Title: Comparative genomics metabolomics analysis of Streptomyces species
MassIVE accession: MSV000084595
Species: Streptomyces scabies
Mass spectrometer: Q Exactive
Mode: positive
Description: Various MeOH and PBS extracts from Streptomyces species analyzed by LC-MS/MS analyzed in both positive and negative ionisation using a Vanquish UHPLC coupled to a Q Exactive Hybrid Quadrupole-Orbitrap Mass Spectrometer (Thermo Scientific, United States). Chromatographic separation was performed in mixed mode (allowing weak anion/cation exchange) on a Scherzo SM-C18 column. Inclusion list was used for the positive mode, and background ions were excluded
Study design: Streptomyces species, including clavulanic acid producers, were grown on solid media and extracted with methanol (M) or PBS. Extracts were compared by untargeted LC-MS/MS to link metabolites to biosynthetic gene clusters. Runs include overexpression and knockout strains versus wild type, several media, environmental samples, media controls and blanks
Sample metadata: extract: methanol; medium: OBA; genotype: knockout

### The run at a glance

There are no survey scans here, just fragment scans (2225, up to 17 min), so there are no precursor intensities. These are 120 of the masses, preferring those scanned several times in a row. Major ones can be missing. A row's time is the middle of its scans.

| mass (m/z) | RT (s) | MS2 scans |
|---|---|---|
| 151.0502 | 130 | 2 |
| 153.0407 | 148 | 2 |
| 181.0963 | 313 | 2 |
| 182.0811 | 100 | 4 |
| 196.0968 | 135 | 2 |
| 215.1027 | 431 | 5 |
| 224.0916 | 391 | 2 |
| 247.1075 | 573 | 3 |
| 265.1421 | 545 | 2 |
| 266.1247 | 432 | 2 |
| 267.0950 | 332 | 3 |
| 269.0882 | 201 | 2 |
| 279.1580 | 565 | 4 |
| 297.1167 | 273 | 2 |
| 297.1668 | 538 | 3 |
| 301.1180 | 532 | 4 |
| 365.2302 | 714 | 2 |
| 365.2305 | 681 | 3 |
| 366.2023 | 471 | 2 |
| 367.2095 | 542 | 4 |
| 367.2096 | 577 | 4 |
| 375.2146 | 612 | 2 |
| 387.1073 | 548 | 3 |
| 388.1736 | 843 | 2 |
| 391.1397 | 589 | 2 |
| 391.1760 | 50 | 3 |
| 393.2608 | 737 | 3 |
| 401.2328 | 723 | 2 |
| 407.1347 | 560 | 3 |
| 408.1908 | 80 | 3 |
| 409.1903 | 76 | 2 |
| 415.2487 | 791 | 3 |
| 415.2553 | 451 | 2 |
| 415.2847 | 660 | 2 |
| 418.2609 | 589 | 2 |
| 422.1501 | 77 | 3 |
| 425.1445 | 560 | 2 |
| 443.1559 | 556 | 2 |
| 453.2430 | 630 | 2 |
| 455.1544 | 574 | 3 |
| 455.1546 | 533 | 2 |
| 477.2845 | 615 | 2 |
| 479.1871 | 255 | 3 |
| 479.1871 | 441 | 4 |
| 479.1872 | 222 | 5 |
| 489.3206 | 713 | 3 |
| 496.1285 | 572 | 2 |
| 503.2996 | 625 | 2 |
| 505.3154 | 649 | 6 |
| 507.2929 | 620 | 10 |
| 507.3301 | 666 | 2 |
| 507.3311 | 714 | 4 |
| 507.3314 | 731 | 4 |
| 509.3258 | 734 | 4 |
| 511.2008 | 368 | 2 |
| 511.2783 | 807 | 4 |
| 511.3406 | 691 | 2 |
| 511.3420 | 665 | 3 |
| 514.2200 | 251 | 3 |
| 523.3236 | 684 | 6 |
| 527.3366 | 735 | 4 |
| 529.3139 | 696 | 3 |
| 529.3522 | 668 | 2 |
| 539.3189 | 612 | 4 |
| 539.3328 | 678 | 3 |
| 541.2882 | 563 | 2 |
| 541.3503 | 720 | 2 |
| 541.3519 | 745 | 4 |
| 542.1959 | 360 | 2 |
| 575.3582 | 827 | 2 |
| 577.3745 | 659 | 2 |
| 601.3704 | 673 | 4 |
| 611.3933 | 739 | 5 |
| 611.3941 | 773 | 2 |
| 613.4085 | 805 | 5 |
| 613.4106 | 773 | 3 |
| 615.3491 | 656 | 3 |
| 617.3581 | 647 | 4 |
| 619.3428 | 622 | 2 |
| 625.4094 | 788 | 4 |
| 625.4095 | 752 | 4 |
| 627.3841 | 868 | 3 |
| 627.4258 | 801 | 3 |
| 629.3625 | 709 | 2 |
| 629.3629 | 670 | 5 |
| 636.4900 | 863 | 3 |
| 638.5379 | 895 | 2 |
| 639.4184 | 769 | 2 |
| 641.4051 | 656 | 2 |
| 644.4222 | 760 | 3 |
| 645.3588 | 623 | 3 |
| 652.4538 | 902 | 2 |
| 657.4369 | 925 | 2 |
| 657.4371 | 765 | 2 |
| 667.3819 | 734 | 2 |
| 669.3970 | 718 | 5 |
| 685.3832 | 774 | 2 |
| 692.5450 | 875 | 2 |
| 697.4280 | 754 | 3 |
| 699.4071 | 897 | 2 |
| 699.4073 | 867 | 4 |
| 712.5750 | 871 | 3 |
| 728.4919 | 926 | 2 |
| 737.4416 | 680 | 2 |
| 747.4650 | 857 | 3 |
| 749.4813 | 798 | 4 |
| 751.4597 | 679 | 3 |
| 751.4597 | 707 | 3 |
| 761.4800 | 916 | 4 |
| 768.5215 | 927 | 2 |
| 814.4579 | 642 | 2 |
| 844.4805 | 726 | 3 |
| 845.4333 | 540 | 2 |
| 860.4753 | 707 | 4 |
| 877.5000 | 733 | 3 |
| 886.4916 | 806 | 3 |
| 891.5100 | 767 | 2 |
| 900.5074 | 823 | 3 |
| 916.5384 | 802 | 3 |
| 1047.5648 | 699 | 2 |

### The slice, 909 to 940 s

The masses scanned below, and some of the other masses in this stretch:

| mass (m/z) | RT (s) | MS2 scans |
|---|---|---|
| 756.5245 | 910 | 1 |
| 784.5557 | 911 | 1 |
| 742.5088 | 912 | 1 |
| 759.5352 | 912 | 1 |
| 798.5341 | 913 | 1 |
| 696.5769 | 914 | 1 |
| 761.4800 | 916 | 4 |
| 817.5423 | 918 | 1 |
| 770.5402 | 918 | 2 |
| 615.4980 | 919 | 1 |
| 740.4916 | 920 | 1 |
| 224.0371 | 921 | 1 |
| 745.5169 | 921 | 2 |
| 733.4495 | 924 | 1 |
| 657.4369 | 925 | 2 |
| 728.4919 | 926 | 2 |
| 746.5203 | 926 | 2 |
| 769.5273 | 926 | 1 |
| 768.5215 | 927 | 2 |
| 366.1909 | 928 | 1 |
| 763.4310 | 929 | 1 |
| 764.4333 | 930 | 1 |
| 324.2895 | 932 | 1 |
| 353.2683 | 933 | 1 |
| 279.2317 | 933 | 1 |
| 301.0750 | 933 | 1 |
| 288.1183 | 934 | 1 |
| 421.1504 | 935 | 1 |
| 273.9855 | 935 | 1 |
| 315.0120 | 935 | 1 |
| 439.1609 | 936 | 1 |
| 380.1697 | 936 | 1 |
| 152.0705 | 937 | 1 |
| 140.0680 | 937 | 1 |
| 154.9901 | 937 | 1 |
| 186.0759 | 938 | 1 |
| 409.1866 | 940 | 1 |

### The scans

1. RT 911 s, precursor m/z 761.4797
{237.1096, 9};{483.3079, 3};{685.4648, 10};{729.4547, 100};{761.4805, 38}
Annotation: Tentatively COC1CC(CC2CCC(C)C(C(C)C(=O)O)O2)OC2(OC(C)(C3CCC(C)(C4OC(C5OC(CO)(OC)C(C)CC5C)CC4C)O3)CC2C)C1C or a related isomer (C41H70O11, [M+Na]+). (p = 0.51).
Peak assignments: 237.1096 C11H18NaO4+; 685.4648 C39H66NaO8+ loss of C2H4O3; 729.4547 C40H66NaO10+ loss of CH4O; 761.4805 precursor
Chance of each structure for C41H70O11 [M+Na]+: 0.09 COC1CC(CC2CCC(C)C(C(C)C(=O)O)O2)OC2(OC(C)(C3CCC(C)(C4OC(C5OC(CO)(OC)C(C)CC5C)CC4C)O3)CC2C)C1C; 0.04 COC1CC(CC2CCC(C)C(C(C)C(=O)O)O2)OC2(OC(C)(C3CCC(C)(C4OC(C5OC(OC)(OC)C(C)CC5C)CC4C)O3)CC2C)C1C (in silico); 0.87 not listed

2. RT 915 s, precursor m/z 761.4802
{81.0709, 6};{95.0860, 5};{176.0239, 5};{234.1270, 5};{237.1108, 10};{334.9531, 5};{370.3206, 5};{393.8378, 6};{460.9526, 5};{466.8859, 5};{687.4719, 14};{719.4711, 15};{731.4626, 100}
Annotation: Composition C41H70NaO11+; not identified further. A better scan would help confirm this.

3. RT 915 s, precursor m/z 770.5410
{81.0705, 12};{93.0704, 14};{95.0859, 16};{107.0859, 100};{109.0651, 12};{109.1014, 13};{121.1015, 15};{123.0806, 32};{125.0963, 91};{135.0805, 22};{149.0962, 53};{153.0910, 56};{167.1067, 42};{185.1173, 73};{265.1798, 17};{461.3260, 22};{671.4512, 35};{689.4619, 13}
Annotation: Likely formula C42H72O11 ([M+NH4]+, ion C42H76NO11+). (p = 0.78).
Peak assignments: 81.0705 C6H9+; 93.0704 C7H9+; 95.0859 C7H11+; 107.0859 C8H11+; 109.0651 C7H9O+; 109.1014 C8H13+; 121.1015 C9H13+; 123.0806 C8H11O+; 125.0963 C8H13O+; 135.0805 C9H11O+; 149.0962 C10H13O+; 153.0910 C9H13O2+; 167.1067 C10H15O2+; 185.1173 C10H17O3+; 265.1798 C16H25O3+; 461.3260 C28H45O5+; 671.4512 C40H63O8+; 689.4619 C40H65O9+

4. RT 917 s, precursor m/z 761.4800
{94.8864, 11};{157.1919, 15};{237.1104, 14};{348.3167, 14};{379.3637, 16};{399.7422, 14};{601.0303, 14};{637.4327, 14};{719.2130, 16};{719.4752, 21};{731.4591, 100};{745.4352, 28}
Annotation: Composition C41H70NaO11+; not identified further. A better scan would help confirm this.

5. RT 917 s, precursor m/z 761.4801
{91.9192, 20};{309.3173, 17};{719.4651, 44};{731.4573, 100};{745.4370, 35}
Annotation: Composition C41H70NaO11+; not identified further. A better scan would help confirm this. Some main peaks are unassigned, so the spectrum may be mixed.

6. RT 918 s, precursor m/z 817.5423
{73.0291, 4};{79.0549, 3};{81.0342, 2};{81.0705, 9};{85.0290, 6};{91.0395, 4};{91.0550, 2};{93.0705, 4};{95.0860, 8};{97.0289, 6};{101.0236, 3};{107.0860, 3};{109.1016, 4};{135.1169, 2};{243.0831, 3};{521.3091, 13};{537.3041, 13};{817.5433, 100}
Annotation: Fragments with one fitting formula: 135.1169 C10H15+, 109.1016 C8H13+, 107.0860 C8H11+, 101.0236 C4H5O3+, 97.0289 C5H5O2+, 95.0860 C7H11+, 93.0705 C7H9+, 91.0395 C3H7O3+, 85.0290 C4H5O2+.

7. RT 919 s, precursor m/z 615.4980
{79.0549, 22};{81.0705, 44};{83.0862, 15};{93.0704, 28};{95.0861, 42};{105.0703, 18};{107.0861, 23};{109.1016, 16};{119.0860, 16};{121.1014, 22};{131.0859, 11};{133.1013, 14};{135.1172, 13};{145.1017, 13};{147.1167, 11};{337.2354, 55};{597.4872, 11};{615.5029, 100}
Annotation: Fragments with one fitting formula: 147.1167 C11H15+, 145.1017 C11H13+, 135.1172 C10H15+, 133.1013 C10H13+, 131.0859 C10H11+, 121.1014 C9H13+, 119.0860 C9H11+, 109.1016 C8H13+, 107.0861 C8H11+, 105.0703 C8H9+, 95.0861 C7H11+, 93.0704 C7H9+.

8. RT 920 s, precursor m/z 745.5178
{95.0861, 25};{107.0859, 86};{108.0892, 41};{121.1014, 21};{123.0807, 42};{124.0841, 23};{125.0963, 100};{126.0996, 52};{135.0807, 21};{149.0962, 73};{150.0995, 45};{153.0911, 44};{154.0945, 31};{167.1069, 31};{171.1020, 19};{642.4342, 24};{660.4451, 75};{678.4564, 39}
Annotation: Fragments with one fitting formula: 171.1020 C9H15O3+, 167.1069 C10H15O2+, 149.0962 C10H13O+, 135.0807 C9H11O+, 125.0963 C8H13O+, 123.0807 C8H11O+, 121.1014 C9H13+, 107.0859 C8H11+, 95.0861 C7H11+.

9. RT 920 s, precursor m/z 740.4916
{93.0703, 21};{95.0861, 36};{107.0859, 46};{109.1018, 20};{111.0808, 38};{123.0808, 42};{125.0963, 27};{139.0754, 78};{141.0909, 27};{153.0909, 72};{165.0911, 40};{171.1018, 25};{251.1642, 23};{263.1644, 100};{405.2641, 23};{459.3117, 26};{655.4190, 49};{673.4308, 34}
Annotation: Likely formula C40H66O11 ([M+NH4]+, ion C40H70NO11+). (p = 0.89).
Peak assignments: 93.0703 C7H9+; 95.0861 C7H11+; 107.0859 C8H11+; 109.1018 C8H13+; 111.0808 C7H11O+; 123.0808 C8H11O+; 125.0963 C8H13O+; 139.0754 C8H11O2+; 141.0909 C8H13O2+; 153.0909 C9H13O2+; 165.0911 C10H13O2+; 171.1018 C9H15O3+; 251.1642 C15H23O3+; 263.1644 C16H23O3+; 405.2641 C24H37O5+; 459.3117 C28H43O5+; 673.4308 C39H61O9+

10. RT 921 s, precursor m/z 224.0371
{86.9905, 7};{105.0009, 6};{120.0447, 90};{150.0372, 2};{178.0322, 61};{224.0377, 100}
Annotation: C10H9NO3S, seen as [M+H]+; assigned to Dihydroaeruginoic acid, O=C(O)C1CSC(c2ccccc2O)=N1. (p = 0.93).
Peak assignments: 86.9905 C3H3OS+; 105.0009 C3H5O2S+; 120.0447 C7H6NO+; 178.0322 C9H8NOS+ loss of CH2O2; 224.0377 precursor
Chance of each structure for C10H9NO3S [M+H]+: 0.93 Dihydroaeruginoic acid, O=C(O)C1CSC(c2ccccc2O)=N1; 0.07 not listed

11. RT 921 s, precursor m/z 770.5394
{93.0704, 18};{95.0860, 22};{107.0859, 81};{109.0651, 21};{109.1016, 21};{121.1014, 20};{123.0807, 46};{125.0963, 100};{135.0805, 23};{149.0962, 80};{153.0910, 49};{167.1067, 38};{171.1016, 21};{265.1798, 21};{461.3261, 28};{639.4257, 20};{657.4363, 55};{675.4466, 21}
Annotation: Likely formula C42H72O11 ([M+NH4]+, ion C42H76NO11+). (p = 0.81).
Peak assignments: 93.0704 C7H9+; 95.0860 C7H11+; 107.0859 C8H11+; 109.0651 C7H9O+; 109.1016 C8H13+; 121.1014 C9H13+; 123.0807 C8H11O+; 125.0963 C8H13O+; 135.0805 C9H11O+; 149.0962 C10H13O+; 153.0910 C9H13O2+; 167.1067 C10H15O2+; 171.1016 C9H15O3+; 265.1798 C16H25O3+; 461.3261 C28H45O5+; 639.4257 C39H59O7+; 657.4363 C39H61O8+; 675.4466 C39H63O9+

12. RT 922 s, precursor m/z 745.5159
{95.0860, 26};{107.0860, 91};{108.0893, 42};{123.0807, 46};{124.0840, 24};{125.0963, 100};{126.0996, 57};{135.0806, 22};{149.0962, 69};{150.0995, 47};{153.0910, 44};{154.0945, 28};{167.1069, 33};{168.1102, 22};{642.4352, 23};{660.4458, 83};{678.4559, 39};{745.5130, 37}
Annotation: Fragments with one fitting formula: 167.1069 C10H15O2+, 149.0962 C10H13O+, 135.0806 C9H11O+, 125.0963 C8H13O+, 123.0807 C8H11O+, 107.0860 C8H11+, 95.0860 C7H11+.

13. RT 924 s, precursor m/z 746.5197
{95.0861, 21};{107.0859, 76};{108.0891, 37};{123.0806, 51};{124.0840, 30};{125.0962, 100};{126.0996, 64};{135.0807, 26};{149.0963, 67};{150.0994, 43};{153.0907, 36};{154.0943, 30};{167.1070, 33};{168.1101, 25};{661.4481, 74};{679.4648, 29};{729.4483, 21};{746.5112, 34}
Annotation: Ion formula probably C43H72NO9+. (p = 0.51).
Peak assignments: 95.0861 C7H11+; 107.0859 C8H11+; 123.0806 C8H11O+; 125.0962 C8H13O+; 135.0807 C9H11O+; 149.0963 C10H13O+; 153.0907 C9H13O2+; 167.1070 C10H15O2+; 661.4481 C42H61O6+; 679.4648 C38H65NO9+•

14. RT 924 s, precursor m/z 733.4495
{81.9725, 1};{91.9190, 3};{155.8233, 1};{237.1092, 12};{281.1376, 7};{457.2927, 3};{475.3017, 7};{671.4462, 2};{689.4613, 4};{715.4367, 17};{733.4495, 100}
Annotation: Likely formula C39H66O11 ([M+Na]+, ion C39H66NaO11+).

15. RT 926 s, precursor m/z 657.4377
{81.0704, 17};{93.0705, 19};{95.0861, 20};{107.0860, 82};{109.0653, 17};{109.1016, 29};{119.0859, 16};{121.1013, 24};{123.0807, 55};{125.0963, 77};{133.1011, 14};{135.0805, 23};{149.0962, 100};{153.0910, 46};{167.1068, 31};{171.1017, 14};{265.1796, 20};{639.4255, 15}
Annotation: Tentatively C=CC=CCCC1OC2CCC3(C)OC4C(O)CC5(C)OC(CCC=C(C)C(C)=CC=O)C(C)CC5OC4CC3OC2CCC1(C)O or a related isomer (C39H60O8, [M+H]+). (p = 0.50).
Peak assignments: 81.0704 C6H9+; 93.0705 C7H9+; 95.0861 C7H11+; 107.0860 C8H11+; 109.0653 C7H9O+; 109.1016 C8H13+; 119.0859 C9H11+; 121.1013 C9H13+; 123.0807 C8H11O+; 125.0963 C8H13O+; 133.1011 C10H13+; 135.0805 C9H11O+; 149.0962 C10H13O+; 153.0910 C9H13O2+; 167.1068 C10H15O2+; 171.1017 C9H15O3+; 265.1796 C16H25O3+; 639.4255 C39H59O7+ loss of H2O
Chance of each structure for C39H60O8 [M+H]+: 0.15 C=CC=CCCC1OC2CCC3(C)OC4C(O)CC5(C)OC(CCC=C(C)C(C)=CC=O)C(C)CC5OC4CC3OC2CCC1(C)O; 0.10 C=CC=CCCC1CC(C)(O)CC2OC3CC4OC5CC(C)C(CCC=C(C)C(C)=CC=O)OC5(C)CC(O)C4OC3(C)CCC2O1; 0.75 not listed

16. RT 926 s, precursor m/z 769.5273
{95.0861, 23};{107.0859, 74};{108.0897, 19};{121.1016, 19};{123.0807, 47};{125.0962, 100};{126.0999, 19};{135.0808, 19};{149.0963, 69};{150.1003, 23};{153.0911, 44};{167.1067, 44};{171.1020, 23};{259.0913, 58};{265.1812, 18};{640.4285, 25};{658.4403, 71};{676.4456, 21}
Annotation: Fragments with one fitting formula: 171.1020 C9H15O3+, 149.0963 C10H13O+, 135.0808 C9H11O+, 125.0962 C8H13O+, 123.0807 C8H11O+, 121.1016 C9H13+, 107.0859 C8H11+, 95.0861 C7H11+.

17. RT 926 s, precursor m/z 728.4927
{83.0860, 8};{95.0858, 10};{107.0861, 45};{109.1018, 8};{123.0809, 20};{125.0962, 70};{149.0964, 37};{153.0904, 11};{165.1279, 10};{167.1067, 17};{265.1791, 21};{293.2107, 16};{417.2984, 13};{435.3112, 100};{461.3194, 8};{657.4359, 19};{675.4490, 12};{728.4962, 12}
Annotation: Appears at about the same time as scan 14, and the two masses fit one molecule, C39H66O11, as [M+Na]+ there and [M+NH4]+ here. That would make the ion C39H70NO11+.
Peak assignments: 83.0860 C6H11+; 95.0858 C7H11+; 107.0861 C8H11+; 109.1018 C8H13+; 123.0809 C8H11O+; 125.0962 C8H13O+; 149.0964 C10H13O+; 153.0904 C9H13O2+; 165.1279 C11H17O+; 167.1067 C10H15O2+; 293.2107 C18H29O3+; 435.3112 C26H43O5+; 657.4359 C39H61O8+; 675.4490 C39H63O9+ loss of 2 H2O + NH3; 728.4962 precursor
Chance of each structure for C39H66O11 [M+NH4]+: 0.07 O-Demethylabierixin, CC(=CC(C)C(=O)O)CCC(O)CC1CC(O)C(C)C2(O1)OC(C)(C1CCC(C)(C3OC(C4OC(O)(CO)C(C)CC4C)CC3C)O1)CC2C; 0.04 CC1CC(C)C(O)(CO)OC1C1CC(C)C(C2(C)CCC(C3(C)CC(C)C4(OC(CC5CCC(C)C(C(C)C(=O)O)O5)CC(O)C4C)O3)O2)O1 (in silico); 0.03 C=CCOC(=O)C(C)C(OC)C(C)C1OC2(CCC(C)(C3CCC(CC)(C4OC(C5OC(O)(CO)C(C)CC5C)CC4C)O3)O2)CC(O)C1C; 0.86 not listed

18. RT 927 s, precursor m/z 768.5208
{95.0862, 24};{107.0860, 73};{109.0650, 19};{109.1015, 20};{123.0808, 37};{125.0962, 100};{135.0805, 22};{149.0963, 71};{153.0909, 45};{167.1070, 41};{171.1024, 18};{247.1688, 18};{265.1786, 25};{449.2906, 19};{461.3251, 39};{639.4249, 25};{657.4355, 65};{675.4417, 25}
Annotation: Fragments with one fitting formula: 167.1070 C10H15O2+, 149.0963 C10H13O+, 135.0805 C9H11O+, 125.0962 C8H13O+, 123.0808 C8H11O+, 109.1015 C8H13+, 109.0650 C7H9O+, 107.0860 C8H11+.

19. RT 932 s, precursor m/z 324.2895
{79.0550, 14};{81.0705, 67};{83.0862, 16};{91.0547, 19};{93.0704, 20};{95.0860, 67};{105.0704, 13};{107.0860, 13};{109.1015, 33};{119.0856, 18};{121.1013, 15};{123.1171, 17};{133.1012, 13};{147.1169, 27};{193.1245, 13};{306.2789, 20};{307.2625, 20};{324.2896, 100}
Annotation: Likely formula C20H37NO2 ([M+H]+, ion C20H38NO2+). (p = 0.95).
Peak assignments: 79.0550 C6H7+; 81.0705 C6H9+; 83.0862 C6H11+; 91.0547 C7H7+; 93.0704 C7H9+; 95.0860 C7H11+; 105.0704 C8H9+; 107.0860 C8H11+; 109.1015 C8H13+; 119.0856 C9H11+; 121.1013 C9H13+; 123.1171 C9H15+; 133.1012 C10H13+; 147.1169 C11H15+; 306.2789 C20H36NO+ loss of H2O; 324.2896 precursor

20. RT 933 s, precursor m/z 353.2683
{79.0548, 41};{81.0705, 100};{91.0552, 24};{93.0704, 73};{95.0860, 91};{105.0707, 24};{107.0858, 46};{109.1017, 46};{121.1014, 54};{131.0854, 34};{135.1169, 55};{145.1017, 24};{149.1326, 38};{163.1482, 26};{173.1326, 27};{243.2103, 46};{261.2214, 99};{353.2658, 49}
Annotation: [M+H]+ of MG 18:3, C21H36O4. (p = 0.92).
Peak assignments: 79.0548 C6H7+; 81.0705 C6H9+; 91.0552 C7H7+; 93.0704 C7H9+; 95.0860 C7H11+; 105.0707 C8H9+; 107.0858 C8H11+; 109.1017 C8H13+; 121.1014 C9H13+; 131.0854 C10H11+; 135.1169 C10H15+; 145.1017 C11H13+; 149.1326 C11H17+; 163.1482 C12H19+; 173.1326 C13H17+; 243.2103 C18H27+; 261.2214 C18H29O+ loss of C3H8O3; 353.2658 precursor

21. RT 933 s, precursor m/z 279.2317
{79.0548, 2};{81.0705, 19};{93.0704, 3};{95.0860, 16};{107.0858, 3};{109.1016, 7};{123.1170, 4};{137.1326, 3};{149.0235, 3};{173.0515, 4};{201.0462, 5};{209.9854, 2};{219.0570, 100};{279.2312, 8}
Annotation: Composition C18H31O2+; not identified further.

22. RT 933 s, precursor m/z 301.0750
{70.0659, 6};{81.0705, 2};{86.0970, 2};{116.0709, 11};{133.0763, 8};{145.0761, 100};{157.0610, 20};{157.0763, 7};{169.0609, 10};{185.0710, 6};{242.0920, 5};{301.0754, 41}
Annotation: Fragments with one fitting formula: 157.0763 C10H9N2+, 145.0761 C9H9N2+, 133.0763 C8H9N2+. Formula candidates: C14H13N4O2S+, score 0.38.

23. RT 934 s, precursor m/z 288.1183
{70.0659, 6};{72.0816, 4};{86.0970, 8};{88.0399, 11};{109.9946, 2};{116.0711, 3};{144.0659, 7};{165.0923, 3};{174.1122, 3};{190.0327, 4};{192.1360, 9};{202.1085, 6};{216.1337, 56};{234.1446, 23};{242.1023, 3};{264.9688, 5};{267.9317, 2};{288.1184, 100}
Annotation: Fragments with one fitting formula: 144.0659 C6H10NO3+, 116.0711 C5H10NO2+, 88.0399 C3H6NO2+, 86.0970 C5H12N+.

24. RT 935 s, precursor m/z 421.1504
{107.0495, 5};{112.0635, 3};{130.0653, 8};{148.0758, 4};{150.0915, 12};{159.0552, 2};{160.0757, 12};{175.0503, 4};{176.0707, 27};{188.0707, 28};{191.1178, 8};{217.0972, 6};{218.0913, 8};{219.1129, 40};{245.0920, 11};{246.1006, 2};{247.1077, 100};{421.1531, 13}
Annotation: Composition C22H21N4O5+; not identified further. (p = 0.98). Likely class: Carboxylic acids and derivatives.
Peak assignments: 107.0495 C7H7O+; 130.0653 C9H8N+; 150.0915 C9H12NO+; 160.0757 C10H10NO+; 175.0503 C9H7N2O2+; 176.0707 C10H10NO2+; 188.0707 C11H10NO2+; 191.1178 C11H15N2O+; 217.0972 C12H13N2O2+; 219.1129 C12H15N2O2+; 245.0920 C13H13N2O3+; 247.1077 C13H15N2O3+; 421.1531 precursor

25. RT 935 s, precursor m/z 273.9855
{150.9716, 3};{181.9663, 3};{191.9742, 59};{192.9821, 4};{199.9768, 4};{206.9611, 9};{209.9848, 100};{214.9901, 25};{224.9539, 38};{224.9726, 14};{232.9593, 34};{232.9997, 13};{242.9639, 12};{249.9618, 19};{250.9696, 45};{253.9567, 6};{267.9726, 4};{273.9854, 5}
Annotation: Likely inorganic or metal-containing ion. (p = 0.80)

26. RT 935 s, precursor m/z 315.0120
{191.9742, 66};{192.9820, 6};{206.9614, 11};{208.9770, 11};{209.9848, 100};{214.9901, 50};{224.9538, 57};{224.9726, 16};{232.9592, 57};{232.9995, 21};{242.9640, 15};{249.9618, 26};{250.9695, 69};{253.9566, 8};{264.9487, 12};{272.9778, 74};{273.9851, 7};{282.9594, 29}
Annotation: Likely inorganic or metal-containing ion. (p = 0.80)

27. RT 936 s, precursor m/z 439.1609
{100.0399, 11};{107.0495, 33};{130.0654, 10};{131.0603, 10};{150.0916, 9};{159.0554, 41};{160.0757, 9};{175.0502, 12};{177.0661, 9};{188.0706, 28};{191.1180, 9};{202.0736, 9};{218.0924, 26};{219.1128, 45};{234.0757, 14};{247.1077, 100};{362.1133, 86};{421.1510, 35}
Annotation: Tentatively O-thaxtomin A, CN1C(=O)C(O)(Cc2ccccc2O)N(C)C(=O)C1Cc1c[nH]c2cccc([N+](=O)[O-])c12 or a related isomer (C22H22N4O6, [M+H]+). (p = 0.51).
Peak assignments: 100.0399 C4H6NO2+; 107.0495 C7H7O+; 130.0654 C9H8N+; 131.0603 C8H7N2+; 150.0916 C9H12NO+; 159.0554 C9H7N2O+; 160.0757 C10H10NO+; 175.0502 C9H7N2O2+; 177.0661 C9H9N2O2+; 188.0706 C11H10NO2+; 191.1180 C11H15N2O+; 218.0924 C11H12N3O2+; 219.1128 C12H15N2O2+; 234.0757 C12H12NO4+; 247.1077 C13H15N2O3+; 362.1133 C20H16N3O4+ loss of C2H7NO2; 421.1510 C22H21N4O5+ loss of H2O

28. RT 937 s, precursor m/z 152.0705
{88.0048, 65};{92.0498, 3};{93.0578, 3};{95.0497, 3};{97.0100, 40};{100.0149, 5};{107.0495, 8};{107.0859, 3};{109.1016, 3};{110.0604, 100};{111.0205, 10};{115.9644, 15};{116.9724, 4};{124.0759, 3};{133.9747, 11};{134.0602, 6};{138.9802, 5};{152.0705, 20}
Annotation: Composition C8H10NO2+; not identified further. A better scan would help confirm this.

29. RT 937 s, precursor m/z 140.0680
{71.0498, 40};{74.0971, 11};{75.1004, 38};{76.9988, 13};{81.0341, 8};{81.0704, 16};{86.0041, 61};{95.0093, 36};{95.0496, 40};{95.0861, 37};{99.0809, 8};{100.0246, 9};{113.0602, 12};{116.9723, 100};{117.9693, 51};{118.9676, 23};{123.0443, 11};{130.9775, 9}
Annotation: Mass differences fit C2H7N to 95.0093.

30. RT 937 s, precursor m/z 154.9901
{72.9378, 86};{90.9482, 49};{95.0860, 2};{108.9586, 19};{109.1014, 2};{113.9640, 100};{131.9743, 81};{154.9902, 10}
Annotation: Likely inorganic or metal-containing ion. (p = 0.80)

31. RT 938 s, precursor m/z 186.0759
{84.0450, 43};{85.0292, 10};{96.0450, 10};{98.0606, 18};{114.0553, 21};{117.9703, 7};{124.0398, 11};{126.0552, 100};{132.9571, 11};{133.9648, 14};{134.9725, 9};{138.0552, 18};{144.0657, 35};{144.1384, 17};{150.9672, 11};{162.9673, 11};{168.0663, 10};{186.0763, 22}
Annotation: Composition C8H12NO4+; not identified further. (p = 1.00).
Peak assignments: 84.0450 C4H6NO+; 85.0292 C4H5O2+; 96.0450 C5H6NO+ loss of C3H6O3; 98.0606 C5H8NO+ loss of C3H4O3; 114.0553 C5H8NO2+ loss of C3H4O2; 124.0398 C6H6NO2+ loss of C2H6O2; 126.0552 C6H8NO2+ loss of C2H4O2; 138.0552 C7H8NO2+ loss of CH4O2; 144.0657 C6H10NO3+ loss of C2H2O; 168.0663 C8H10NO3+ loss of H2O; 186.0763 precursor
Chance of each structure: 0.06 CC(=O)NC1C2OCC(O2)C(O)C1O as [M+H-H2O]+; 0.05 N-acetylglucosamine, CC(=O)NC1C(O)OC(CO)C(O)C1O as [M+H-2H2O]+; 0.03 CC(=O)NC1=CC(O)C(CO)OC1O as [M+H-H2O]+; 0.86 not listed

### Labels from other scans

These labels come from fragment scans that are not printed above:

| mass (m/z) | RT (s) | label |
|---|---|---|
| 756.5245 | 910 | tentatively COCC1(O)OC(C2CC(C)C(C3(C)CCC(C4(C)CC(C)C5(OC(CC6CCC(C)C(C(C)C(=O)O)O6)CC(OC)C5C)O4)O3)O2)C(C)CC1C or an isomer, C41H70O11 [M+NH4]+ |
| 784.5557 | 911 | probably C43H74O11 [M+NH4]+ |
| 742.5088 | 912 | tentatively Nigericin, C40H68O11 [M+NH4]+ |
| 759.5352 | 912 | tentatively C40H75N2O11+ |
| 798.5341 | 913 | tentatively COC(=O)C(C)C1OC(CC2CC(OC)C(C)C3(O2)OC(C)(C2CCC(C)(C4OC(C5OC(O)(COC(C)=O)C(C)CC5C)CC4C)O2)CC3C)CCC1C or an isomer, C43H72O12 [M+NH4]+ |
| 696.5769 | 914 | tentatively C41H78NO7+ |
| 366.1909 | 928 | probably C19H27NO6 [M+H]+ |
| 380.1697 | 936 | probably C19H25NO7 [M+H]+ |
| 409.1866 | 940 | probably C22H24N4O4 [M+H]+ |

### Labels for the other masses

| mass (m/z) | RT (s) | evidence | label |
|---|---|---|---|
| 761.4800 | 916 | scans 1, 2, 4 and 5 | tentatively COC1CC(CC2CCC(C)C(C(C)C(=O)O)O2)OC2(OC(C)(C3CCC(C)(C4OC(C5OC(CO)(OC)C(C)CC5C)CC4C)O3)CC2C)C1C or an isomer, C41H70O11 [M+Na]+ |
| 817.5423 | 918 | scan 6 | unknown |
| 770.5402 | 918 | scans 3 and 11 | probably C42H72O11 [M+NH4]+ |
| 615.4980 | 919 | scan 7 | unknown |
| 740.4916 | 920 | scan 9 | probably C40H66O11 [M+NH4]+ |
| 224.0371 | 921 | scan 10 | Dihydroaeruginoic acid, C10H9NO3S [M+H]+ |
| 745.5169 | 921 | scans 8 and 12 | unknown |
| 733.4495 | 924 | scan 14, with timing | probably [M+Na]+ of the molecule that gives 728.4919 (C39H66O11) |
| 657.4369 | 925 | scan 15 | tentatively C=CC=CCCC1OC2CCC3(C)OC4C(O)CC5(C)OC(CCC=C(C)C(C)=CC=O)C(C)CC5OC4CC3OC2CCC1(C)O or an isomer, C39H60O8 [M+H]+ |
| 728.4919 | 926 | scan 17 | probably C39H66O11 [M+NH4]+ |
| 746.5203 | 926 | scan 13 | tentatively C43H72NO9+ |
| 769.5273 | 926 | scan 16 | unknown |
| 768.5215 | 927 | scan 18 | unknown |
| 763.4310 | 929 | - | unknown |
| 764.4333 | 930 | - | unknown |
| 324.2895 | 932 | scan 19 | probably C20H37NO2 [M+H]+ |
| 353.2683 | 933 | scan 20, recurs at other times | MG 18:3, C21H36O4 [M+H]+ (perhaps background, or a peak's tail) |
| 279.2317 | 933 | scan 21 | probably C18H31O2+ |
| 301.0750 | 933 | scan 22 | unknown |
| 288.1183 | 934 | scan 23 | unknown |
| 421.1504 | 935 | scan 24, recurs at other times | C22H21N4O5+ (perhaps background, or a peak's tail) |
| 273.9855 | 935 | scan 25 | probably an inorganic or metal-containing ion |
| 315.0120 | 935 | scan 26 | probably an inorganic or metal-containing ion |
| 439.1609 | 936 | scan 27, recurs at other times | tentatively O-thaxtomin A or an isomer, C22H22N4O6 [M+H]+ (perhaps background, or a peak's tail) |
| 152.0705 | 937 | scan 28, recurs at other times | probably C8H10NO2+ (perhaps background, or a peak's tail) |
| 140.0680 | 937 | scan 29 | unknown |
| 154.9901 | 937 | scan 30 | probably an inorganic or metal-containing ion |
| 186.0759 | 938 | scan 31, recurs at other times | C8H12NO4+ (perhaps background, or a peak's tail) |

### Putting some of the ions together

- At 926 s, 2 masses probably come from one molecule, C39H66O11: 728.4919 [M+NH4]+ and 733.4495 [M+Na]+.